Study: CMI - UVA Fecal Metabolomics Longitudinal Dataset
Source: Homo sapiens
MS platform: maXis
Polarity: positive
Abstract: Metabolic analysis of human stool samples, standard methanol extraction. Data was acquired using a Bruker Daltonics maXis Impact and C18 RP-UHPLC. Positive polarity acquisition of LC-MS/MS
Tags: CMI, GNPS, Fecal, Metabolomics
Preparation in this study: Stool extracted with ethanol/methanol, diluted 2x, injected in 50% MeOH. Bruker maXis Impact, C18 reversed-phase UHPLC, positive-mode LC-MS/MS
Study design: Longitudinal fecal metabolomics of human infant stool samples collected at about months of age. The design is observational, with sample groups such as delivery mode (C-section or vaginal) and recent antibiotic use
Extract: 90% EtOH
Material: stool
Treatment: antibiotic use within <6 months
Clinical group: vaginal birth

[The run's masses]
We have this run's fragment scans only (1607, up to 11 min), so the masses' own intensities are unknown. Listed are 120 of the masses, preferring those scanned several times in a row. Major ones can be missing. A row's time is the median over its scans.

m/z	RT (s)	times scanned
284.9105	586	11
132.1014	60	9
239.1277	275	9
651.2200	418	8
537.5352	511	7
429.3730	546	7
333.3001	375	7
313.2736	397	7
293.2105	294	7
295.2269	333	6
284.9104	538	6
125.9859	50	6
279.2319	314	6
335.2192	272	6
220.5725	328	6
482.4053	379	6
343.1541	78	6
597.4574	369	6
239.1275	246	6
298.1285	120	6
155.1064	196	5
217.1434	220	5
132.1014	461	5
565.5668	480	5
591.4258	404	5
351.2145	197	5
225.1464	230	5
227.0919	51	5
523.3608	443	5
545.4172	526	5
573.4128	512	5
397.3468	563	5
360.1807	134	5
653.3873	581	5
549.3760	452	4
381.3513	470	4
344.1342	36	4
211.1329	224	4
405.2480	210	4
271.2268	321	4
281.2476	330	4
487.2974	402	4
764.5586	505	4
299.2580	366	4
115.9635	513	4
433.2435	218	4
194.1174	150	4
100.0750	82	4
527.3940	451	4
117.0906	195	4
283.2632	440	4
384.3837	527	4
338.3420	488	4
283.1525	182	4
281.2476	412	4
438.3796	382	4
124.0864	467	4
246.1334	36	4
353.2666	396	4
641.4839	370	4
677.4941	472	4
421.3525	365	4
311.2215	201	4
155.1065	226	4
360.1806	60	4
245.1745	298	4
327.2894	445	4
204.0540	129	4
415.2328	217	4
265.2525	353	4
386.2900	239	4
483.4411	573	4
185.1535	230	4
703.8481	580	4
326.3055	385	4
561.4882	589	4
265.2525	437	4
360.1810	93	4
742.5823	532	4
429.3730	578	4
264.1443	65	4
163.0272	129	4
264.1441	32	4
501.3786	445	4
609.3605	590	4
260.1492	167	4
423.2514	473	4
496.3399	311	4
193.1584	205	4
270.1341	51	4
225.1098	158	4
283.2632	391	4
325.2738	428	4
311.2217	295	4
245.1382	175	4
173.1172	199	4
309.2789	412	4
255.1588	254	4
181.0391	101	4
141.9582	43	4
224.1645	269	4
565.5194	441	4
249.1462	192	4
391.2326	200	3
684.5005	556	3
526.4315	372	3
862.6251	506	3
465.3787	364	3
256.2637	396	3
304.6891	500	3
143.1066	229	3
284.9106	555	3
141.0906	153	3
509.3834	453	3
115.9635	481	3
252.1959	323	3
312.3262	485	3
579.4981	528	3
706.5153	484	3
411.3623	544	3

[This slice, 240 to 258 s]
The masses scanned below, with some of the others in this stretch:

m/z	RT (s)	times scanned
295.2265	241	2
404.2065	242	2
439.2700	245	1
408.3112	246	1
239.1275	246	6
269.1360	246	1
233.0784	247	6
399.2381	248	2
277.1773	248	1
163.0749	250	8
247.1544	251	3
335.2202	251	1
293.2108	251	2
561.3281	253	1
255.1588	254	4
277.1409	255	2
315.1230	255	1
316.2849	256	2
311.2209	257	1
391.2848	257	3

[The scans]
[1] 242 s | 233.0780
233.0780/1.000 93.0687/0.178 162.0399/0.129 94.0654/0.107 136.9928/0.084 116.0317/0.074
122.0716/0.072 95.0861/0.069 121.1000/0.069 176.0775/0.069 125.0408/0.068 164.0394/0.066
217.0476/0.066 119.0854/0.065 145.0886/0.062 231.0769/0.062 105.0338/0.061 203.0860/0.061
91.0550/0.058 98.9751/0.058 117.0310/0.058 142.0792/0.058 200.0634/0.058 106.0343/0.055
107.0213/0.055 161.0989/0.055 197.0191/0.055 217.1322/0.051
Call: Ion formula probably C11H14NaO4+. A better scan would help confirm this.

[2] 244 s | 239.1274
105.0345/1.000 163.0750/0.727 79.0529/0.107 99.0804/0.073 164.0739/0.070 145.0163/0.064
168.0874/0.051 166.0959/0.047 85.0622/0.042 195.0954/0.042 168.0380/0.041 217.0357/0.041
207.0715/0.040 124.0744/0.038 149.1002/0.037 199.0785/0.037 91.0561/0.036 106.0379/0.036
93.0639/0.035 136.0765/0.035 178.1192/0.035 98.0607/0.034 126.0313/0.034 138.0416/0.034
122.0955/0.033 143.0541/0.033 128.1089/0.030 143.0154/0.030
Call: The ion is C13H19O4+. A better scan would help confirm this.

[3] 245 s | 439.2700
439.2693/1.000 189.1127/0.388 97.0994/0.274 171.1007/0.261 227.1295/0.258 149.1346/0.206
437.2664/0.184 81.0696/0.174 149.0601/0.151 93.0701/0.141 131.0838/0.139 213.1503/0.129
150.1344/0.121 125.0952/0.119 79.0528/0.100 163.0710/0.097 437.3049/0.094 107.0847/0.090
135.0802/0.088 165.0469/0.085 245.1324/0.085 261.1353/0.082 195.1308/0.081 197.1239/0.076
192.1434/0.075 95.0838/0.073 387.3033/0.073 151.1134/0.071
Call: Ion formula probably C24H39O7+. This spectrum alone may not be enough to confirm it.

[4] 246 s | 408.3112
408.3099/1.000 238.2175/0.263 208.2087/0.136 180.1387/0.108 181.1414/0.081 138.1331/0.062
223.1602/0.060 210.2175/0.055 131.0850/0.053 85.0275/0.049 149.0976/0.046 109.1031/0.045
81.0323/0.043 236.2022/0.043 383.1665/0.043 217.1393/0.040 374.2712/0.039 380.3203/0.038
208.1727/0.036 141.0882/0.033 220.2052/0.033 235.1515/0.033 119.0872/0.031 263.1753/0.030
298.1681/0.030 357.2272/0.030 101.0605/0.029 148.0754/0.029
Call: Ion formula probably C24H42NO4+. A better scan would help confirm this.

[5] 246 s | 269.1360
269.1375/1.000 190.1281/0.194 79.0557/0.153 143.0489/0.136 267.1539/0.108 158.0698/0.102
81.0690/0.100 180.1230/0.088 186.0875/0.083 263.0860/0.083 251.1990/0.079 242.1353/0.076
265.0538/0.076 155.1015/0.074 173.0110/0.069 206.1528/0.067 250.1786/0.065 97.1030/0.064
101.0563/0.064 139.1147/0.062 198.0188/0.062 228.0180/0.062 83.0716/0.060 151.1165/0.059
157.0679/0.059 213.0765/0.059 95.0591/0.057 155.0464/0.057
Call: Fragments with one fitting formula: 81.0690 C6H9+. No formula scored well. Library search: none.

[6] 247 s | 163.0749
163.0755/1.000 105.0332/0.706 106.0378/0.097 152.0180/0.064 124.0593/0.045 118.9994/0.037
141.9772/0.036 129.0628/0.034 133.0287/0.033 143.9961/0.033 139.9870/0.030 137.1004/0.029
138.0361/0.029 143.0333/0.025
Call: Ion C10H11O2+, likely [M+H]+ of C10H10O2; structure open. Confidence 0.76.
Peak formulas, by exact mass:
  163.0755: C10H11O2+ precursor
  133.0287: C8H5O2+ (loss of C2H6)
  105.0332: C7H5O+ (loss of C3H6O)
Candidates for C10H10O2 [M+H]+, with the chance of each:
  0.19 Benzoylacetone, CC(=O)CC(=O)c1ccccc1
  0.08 Allyl benzoate, C=CCOC(=O)c1ccccc1
  0.03 [6-(2-methoxyethenyl)cyclohexa-2,4-dien-1-ylidene]methanone, COC=CC1C=CC=CC1=C=O
  0.70 other

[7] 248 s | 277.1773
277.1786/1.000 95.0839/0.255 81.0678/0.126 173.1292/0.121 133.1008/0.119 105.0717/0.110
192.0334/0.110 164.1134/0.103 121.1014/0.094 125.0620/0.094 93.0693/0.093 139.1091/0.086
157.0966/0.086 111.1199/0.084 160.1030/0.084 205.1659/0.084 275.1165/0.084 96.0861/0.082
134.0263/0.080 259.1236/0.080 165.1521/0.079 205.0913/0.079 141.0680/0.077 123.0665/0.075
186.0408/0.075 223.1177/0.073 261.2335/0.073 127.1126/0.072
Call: Fragments with one fitting formula: 93.0693 C7H9+. No formula scored well. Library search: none.

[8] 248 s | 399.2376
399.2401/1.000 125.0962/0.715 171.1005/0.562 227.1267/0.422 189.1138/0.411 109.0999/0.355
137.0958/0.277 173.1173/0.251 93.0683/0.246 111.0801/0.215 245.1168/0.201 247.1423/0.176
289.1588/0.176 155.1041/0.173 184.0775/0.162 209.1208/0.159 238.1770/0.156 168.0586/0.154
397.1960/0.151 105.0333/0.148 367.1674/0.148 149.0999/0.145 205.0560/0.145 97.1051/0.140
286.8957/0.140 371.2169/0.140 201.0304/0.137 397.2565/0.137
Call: Fragments with one fitting formula: 137.0958 C9H13O+, 125.0962 C8H13O+, 111.0801 C7H11O+. No formula scored well. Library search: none.

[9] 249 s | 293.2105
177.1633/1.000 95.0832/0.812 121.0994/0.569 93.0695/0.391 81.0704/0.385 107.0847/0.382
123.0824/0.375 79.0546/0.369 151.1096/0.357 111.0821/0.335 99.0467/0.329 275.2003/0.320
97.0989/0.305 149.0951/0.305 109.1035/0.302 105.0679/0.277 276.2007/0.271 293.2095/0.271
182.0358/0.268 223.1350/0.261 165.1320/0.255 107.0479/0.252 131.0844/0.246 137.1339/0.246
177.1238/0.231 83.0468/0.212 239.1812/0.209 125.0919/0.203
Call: The ion is C18H29O3+. Some main peaks are unassigned, so the spectrum may be mixed.

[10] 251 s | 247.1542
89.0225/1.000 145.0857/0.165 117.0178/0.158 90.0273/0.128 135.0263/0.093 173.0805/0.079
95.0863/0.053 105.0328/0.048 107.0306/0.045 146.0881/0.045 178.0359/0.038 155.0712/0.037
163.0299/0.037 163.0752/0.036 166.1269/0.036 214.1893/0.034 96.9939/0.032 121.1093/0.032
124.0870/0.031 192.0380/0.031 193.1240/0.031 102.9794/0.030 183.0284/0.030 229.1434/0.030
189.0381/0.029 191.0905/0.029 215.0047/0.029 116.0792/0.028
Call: Ion C12H23O5+, likely [M+H]+ of C12H22O5; structure open. A better scan would help confirm this. Confidence 0.75.
Peak formulas, by exact mass:
  173.0805: C8H13O4+ (loss of C4H10O)
  145.0857: C7H13O3+ (loss of C5H10O2)
  117.0178: C4H5O4+ (loss of C8H18O)
  105.0328: C7H5O+
  89.0225: C3H5O3+ (loss of C9H18O2)
Candidates for C12H22O5 [M+H]+, with the chance of each:
  0.13 butyl 2-(2-butoxy-2-oxoethoxy)acetate, CCCCOC(=O)COCC(=O)OCCCC
  0.09 dibutyl (s)-malate, CCCCOC(=O)CC(O)C(=O)OCCCC
  0.78 other

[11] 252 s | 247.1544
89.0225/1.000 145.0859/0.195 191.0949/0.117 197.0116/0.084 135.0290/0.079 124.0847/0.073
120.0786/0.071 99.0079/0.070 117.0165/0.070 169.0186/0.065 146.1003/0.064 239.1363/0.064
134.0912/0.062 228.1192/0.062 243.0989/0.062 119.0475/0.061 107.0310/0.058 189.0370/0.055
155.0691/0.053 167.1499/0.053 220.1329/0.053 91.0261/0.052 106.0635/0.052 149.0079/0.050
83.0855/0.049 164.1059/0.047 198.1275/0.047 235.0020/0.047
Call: Ion C12H23O5+, likely [M+H]+ of C12H22O5; structure open. Confidence 0.80.
Peak formulas, by exact mass:
  145.0859: C7H13O3+ (loss of C5H10O2)
  135.0290: C4H7O5+ (loss of C8H16)
  99.0079: C4H3O3+
  89.0225: C3H5O3+ (loss of C9H18O2)
  83.0855: C6H11+ (loss of C6H12O5)
Candidates for C12H22O5 [M+H]+, with the chance of each:
  0.21 butyl 2-(2-butoxy-2-oxoethoxy)acetate, CCCCOC(=O)COCC(=O)OCCCC
  0.13 dibutyl (s)-malate, CCCCOC(=O)CC(O)C(=O)OCCCC
  0.66 other

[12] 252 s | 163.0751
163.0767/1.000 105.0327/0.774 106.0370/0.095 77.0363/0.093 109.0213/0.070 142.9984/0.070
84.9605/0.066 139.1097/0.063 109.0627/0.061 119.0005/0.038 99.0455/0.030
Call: Tentative formulas, best first: C10H11O2+ 0.38. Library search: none.

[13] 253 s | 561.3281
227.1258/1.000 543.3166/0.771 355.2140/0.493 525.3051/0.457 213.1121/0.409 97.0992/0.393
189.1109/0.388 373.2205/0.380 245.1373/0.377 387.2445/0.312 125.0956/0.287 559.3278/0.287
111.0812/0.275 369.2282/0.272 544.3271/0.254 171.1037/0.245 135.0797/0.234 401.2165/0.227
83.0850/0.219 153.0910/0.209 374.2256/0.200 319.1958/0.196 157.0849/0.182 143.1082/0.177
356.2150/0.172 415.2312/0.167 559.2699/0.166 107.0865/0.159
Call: The ion is C28H49O11+.

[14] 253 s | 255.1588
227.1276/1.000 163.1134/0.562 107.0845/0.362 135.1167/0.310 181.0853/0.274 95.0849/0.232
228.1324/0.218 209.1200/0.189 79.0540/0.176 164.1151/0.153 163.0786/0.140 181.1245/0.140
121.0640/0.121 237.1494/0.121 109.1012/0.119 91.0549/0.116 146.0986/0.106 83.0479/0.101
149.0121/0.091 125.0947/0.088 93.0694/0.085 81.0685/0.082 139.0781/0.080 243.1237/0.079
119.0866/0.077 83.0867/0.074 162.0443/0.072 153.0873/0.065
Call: Ion formula probably C14H23O4+. A better scan would help confirm this. Confidence 0.69.
Peak formulas, by exact mass:
  227.1276: C12H19O4+ (loss of C2H4)
  181.0853: C10H13O3+ (loss of C4H10O)
  135.1167: C10H15+ (loss of C4H8O4)
  125.0947: C8H13O+ (loss of C6H10O3)
  121.0640: C8H9O+ (loss of C6H14O3)
  109.1012: C8H13+ (loss of C6H10O4)
  107.0845: C8H11+ (loss of C6H12O4)
  95.0849: C7H11+ (loss of C7H12O4)
  93.0694: C7H9+ (loss of C7H14O4)
  83.0479: C5H7O+ (loss of C9H16O3)
  79.0540: C6H7+ (loss of C8H16O4)

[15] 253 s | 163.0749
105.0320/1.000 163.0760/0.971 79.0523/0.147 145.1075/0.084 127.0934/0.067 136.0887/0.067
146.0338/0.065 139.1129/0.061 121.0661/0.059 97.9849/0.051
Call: The ion is C10H11O2+. A better scan would help confirm this.

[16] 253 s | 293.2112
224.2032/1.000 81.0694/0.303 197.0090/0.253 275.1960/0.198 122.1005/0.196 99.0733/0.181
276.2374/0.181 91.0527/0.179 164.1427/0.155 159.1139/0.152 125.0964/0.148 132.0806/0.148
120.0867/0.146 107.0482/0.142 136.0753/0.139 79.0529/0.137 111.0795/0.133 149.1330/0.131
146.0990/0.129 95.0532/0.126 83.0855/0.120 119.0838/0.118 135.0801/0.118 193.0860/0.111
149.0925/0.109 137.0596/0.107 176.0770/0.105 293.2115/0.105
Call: Ion formula probably C18H29O3+. Some main peaks are unassigned, so the spectrum may be mixed.

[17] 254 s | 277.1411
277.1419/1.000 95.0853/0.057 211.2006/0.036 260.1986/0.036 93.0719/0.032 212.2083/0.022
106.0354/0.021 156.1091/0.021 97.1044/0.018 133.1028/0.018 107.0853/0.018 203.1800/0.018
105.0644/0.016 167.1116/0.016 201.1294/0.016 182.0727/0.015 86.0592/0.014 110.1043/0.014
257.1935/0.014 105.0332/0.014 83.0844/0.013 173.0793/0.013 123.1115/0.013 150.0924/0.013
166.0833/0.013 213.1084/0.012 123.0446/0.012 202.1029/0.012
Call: Fragments with one fitting formula: 107.0853 C8H11+, 95.0853 C7H11+, 86.0592 C4H8NO+. No formula scored well. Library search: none.

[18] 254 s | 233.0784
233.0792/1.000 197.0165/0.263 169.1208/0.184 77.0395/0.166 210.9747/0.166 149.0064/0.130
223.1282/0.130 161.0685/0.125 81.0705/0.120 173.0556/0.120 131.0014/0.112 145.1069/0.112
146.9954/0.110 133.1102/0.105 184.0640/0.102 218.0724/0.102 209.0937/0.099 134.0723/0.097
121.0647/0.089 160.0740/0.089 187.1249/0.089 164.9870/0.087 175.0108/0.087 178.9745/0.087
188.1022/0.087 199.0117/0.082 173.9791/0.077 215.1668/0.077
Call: Losses from the precursor: C2H4O2 to 173.0556. Fragments with one fitting formula: 121.0647 C8H9O+. No formula scored well. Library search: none.

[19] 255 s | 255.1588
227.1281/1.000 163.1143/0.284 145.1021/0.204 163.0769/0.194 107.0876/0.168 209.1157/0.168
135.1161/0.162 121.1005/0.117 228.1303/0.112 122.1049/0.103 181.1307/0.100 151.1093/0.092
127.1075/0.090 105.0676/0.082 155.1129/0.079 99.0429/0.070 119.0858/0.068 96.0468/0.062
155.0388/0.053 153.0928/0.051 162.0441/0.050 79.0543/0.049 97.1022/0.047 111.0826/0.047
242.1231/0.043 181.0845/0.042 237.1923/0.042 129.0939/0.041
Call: Ion formula probably C14H23O4+.

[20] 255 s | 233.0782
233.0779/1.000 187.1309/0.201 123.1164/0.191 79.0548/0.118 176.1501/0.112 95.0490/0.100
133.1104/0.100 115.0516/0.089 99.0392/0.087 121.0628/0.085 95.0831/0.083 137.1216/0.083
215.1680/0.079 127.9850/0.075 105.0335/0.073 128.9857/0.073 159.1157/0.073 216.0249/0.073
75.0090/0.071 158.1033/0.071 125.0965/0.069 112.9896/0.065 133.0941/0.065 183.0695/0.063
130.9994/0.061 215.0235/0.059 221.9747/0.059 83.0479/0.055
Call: Ion formula probably C11H14NaO4+. A better scan would help confirm this.

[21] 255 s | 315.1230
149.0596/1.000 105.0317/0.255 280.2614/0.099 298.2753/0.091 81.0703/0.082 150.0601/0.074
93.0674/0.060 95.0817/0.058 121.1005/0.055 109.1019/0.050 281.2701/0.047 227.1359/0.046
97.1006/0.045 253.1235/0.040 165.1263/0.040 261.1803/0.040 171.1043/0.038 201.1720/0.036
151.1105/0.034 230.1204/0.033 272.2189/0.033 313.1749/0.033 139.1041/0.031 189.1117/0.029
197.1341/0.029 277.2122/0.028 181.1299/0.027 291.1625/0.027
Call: Tentatively Diethylene glycol dibenzoate, O=C(OCCOCCOC(=O)c1ccccc1)c1ccccc1 (C18H18O5, [M+H]+). Confidence 0.52.
Peak formulas, by exact mass:
  149.0596: C9H9O2+ (loss of C9H10O3)
  121.1005: C9H13+ (loss of C9H6O5)
  97.1006: C7H13+
  81.0703: C6H9+
Candidates for C18H18O5 [M+H]+, with the chance of each:
  0.52 Diethylene glycol dibenzoate, O=C(OCCOCCOC(=O)c1ccccc1)c1ccccc1
  0.48 other

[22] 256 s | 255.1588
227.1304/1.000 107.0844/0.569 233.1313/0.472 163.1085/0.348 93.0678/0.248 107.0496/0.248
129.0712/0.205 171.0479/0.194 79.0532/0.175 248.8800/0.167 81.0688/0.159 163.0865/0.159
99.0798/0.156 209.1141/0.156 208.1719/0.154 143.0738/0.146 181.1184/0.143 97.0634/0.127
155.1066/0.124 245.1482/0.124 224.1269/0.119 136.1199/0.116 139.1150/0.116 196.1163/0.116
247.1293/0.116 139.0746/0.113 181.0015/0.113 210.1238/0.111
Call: Ion formula probably C14H23O4+. Some main peaks are unassigned, so the spectrum may be mixed.

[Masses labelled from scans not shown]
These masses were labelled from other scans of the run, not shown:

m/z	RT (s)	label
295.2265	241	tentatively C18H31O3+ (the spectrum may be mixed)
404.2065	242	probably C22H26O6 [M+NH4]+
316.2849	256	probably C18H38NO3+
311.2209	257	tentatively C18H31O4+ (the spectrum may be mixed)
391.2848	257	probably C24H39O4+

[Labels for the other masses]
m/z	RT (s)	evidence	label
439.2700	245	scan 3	tentatively C24H39O7+
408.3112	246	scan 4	tentatively C24H42NO4+
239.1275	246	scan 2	probably C13H19O4+
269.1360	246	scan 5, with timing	probably [M+Na]+ of the molecule that gives 247.1544 (C12H22O5)
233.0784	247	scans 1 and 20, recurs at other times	tentatively C11H14NaO4+ (perhaps background, or a peak's tail)
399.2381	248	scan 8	unknown
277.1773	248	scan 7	unknown
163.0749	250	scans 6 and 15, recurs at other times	probably C10H10O2 [M+H]+ (perhaps background, or a peak's tail)
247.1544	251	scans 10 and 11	probably C12H22O5 [M+H]+
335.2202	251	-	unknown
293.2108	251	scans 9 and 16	probably C18H29O3+ (the spectrum may be mixed)
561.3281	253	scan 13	probably C28H49O11+
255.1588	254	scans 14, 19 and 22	tentatively C14H23O4+
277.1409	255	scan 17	unknown
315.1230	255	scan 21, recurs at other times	tentatively Diethylene glycol dibenzoate, C18H18O5 [M+H]+, usually a lab contaminant (perhaps background, or a peak's tail)

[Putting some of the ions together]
- At 251 s, 2 masses probably come from one molecule, C12H22O5: 247.1544 [M+H]+ and 269.1360 [M+Na]+.